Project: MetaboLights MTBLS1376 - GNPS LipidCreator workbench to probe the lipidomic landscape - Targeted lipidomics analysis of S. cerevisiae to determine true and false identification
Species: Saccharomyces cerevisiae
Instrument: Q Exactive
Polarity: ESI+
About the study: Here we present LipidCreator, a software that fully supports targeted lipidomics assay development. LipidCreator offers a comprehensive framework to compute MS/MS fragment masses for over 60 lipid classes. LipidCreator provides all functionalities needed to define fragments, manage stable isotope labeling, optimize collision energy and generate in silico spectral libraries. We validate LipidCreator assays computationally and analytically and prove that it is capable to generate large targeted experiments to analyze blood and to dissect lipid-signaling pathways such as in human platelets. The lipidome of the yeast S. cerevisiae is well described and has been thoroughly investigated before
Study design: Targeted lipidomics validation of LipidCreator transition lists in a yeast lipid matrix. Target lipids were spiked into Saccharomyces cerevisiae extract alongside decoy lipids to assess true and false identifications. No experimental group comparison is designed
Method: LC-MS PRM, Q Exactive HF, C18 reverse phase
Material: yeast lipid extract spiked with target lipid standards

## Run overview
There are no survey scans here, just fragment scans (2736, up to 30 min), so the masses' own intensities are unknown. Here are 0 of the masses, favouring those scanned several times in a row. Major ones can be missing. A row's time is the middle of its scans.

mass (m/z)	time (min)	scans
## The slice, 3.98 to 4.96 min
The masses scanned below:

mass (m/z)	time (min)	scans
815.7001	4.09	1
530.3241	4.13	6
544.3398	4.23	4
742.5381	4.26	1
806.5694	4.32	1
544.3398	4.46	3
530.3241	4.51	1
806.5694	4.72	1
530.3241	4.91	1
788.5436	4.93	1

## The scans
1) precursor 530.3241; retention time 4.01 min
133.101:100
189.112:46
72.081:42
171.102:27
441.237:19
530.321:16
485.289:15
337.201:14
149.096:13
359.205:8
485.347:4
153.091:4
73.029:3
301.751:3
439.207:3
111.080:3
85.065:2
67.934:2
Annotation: Formula candidates: C27H49NO7P+, score 0.76. Top candidate: [M+H]+ of C27H48NO7P. If C27H49NO7P+: fragment formulas: 189.112 C9H17O4+, 171.102 C9H15O3+, 153.091 C9H13O2+, 149.096 C10H13O+, 133.101 C10H13+, 72.081 C4H10N+. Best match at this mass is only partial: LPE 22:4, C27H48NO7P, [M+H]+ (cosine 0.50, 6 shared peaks).

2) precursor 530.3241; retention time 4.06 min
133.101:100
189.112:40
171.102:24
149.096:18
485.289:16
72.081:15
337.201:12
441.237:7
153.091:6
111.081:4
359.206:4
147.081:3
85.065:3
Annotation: Formula candidates: C27H49NO7P+, score 0.82. Top candidate: [M+H]+ of C27H48NO7P. If C27H49NO7P+: fragment formulas: 189.112 C9H17O4+, 171.102 C9H15O3+, 153.091 C9H13O2+, 149.096 C10H13O+, 133.101 C10H13+, 72.081 C4H10N+. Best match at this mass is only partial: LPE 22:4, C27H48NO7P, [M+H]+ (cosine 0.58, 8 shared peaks).

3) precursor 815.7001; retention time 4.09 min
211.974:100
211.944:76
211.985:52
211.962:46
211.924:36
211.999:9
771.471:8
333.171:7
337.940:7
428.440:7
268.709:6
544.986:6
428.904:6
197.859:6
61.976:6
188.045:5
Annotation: Best ion formula, uncertain: C47H96N2O6P+. Some main peaks are unassigned, so the spectrum may be mixed.

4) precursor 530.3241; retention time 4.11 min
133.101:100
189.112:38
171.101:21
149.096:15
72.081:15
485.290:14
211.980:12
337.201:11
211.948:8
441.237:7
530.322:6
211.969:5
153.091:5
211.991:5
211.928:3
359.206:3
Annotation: Formula candidates: C27H49NO7P+, score 0.75. Top candidate: [M+H]+ of C27H48NO7P. If C27H49NO7P+: fragment formulas: 189.112 C9H17O4+, 171.101 C9H15O3+, 153.091 C9H13O2+, 149.096 C10H13O+, 133.101 C10H13+, 72.081 C4H10N+. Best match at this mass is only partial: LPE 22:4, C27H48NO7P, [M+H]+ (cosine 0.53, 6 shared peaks).

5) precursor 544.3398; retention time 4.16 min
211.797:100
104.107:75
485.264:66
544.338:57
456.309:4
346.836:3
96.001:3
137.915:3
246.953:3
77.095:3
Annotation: Best ion formula, uncertain: C28H51NO7P+.

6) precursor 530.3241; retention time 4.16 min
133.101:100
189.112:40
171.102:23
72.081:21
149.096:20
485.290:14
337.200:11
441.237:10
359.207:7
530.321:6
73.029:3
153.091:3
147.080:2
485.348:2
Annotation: Formula candidates: C27H49NO7P+, score 0.79. Top candidate: [M+H]+ of C27H48NO7P. If C27H49NO7P+: assigned ions: 189.112 C9H17O4+, 171.102 C9H15O3+, 149.096 C10H13O+, 133.101 C10H13+, 72.081 C4H10N+. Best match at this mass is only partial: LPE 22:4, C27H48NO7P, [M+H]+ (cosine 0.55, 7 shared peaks).

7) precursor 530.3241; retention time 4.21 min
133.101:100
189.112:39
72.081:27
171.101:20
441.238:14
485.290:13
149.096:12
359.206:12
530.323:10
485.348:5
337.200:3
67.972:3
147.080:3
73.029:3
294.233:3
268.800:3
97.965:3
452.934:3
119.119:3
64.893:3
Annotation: Formula candidates: C27H49NO7P+, score 0.82. Top candidate: [M+H]+ of C27H48NO7P. If C27H49NO7P+: peaks explained: 189.112 C9H17O4+, 171.101 C9H15O3+, 149.096 C10H13O+, 133.101 C10H13+, 72.081 C4H10N+. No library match.

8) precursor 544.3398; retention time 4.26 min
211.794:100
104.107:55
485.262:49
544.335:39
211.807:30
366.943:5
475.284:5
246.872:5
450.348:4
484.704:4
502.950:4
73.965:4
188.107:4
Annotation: Best ion formula, uncertain: C28H51NO7P+.

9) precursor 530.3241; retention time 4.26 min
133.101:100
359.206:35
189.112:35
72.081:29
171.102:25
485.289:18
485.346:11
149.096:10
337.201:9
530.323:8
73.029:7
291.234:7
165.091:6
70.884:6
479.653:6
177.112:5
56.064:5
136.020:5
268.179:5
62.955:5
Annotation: Formula candidates: C27H49NO7P+, score 0.75. Top candidate: [M+H]+ of C27H48NO7P. If C27H49NO7P+: peaks explained: 189.112 C9H17O4+, 171.102 C9H15O3+, 165.091 C10H13O2+, 149.096 C10H13O+, 133.101 C10H13+, 73.029 C3H5O2+, 72.081 C4H10N+. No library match.

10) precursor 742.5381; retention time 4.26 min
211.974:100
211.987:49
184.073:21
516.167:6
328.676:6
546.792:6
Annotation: Ion C41H77NO8P+, likely [M+H]+ of C41H76NO8P; structure open. Estimated probability 0.80.
Peaks: 211.987 C8H5O5P+•; 184.073 C5H15NO4P+

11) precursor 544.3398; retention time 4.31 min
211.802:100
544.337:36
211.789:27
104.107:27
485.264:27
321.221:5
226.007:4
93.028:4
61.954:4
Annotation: Best ion formula, uncertain: C28H51NO7P+. A better scan would help confirm this. Some main peaks are unassigned, so the spectrum may be mixed.

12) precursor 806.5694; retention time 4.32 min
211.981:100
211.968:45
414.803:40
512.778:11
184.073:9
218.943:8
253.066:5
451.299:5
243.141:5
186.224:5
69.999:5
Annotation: Best ion formula, uncertain: C46H81NO8P+.

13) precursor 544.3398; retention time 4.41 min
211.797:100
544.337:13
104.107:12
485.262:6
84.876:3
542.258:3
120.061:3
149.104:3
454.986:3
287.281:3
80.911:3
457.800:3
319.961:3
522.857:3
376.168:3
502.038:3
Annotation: Best ion formula, uncertain: C28H51NO7P+. A better scan would help confirm this. Some main peaks are unassigned, so the spectrum may be mixed.

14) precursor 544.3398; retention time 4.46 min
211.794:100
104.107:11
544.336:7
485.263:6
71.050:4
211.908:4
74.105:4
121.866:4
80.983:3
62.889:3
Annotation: Best ion formula, uncertain: C28H51NO7P+. Some main peaks are unassigned, so the spectrum may be mixed.

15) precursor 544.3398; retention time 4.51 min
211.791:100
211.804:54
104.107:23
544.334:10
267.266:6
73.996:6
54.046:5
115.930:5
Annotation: Best ion formula, uncertain: C28H51NO7P+. A better scan would help confirm this. Some main peaks are unassigned, so the spectrum may be mixed.

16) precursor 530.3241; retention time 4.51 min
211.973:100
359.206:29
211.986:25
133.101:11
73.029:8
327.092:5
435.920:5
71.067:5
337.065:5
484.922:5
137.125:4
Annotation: Fragments with one fitting formula: 133.101 C10H13+, 73.029 C3H5O2+. No formula scored well. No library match.

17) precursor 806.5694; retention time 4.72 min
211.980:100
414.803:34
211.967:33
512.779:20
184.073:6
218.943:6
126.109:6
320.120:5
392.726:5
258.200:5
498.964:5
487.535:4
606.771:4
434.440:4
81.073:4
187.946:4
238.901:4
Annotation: Best ion formula, uncertain: C46H81NO8P+. Some main peaks are unassigned, so the spectrum may be mixed.

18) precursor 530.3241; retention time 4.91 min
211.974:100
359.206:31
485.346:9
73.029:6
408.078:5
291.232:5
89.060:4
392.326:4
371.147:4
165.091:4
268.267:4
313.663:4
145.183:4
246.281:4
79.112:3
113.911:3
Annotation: Formula candidates: C27H49NO7P+, score 0.53. Top candidate: [M+H]+ of C27H48NO7P. If C27H49NO7P+: fragment formulas: 291.232 C19H31O2+, 73.029 C3H5O2+. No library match.

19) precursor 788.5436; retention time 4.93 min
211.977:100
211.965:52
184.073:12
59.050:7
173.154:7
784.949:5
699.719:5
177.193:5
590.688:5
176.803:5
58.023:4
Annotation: Best ion formula, uncertain: C42H79NO10P+. Some main peaks are unassigned, so the spectrum may be mixed.

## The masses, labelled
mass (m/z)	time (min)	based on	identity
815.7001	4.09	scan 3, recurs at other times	tentatively C47H96N2O6P+ (the spectrum may be mixed) (perhaps background, or a peak's tail)
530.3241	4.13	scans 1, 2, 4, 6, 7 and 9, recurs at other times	unknown (perhaps background, or a peak's tail)
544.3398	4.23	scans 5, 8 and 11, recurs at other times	tentatively C28H51NO7P+ (perhaps background, or a peak's tail)
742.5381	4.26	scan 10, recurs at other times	probably C41H76NO8P [M+H]+ (perhaps background, or a peak's tail)
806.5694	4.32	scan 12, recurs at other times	tentatively C46H81NO8P+ (perhaps background, or a peak's tail)
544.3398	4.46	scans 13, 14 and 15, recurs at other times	tentatively C28H51NO7P+ (the spectrum may be mixed) (perhaps background, or a peak's tail)
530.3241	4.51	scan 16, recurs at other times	unknown (perhaps background, or a peak's tail)
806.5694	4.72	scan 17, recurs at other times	tentatively C46H81NO8P+ (the spectrum may be mixed) (perhaps background, or a peak's tail)
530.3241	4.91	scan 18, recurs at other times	unknown (perhaps background, or a peak's tail)
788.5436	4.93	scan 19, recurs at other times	tentatively C42H79NO10P+ (the spectrum may be mixed) (perhaps background, or a peak's tail)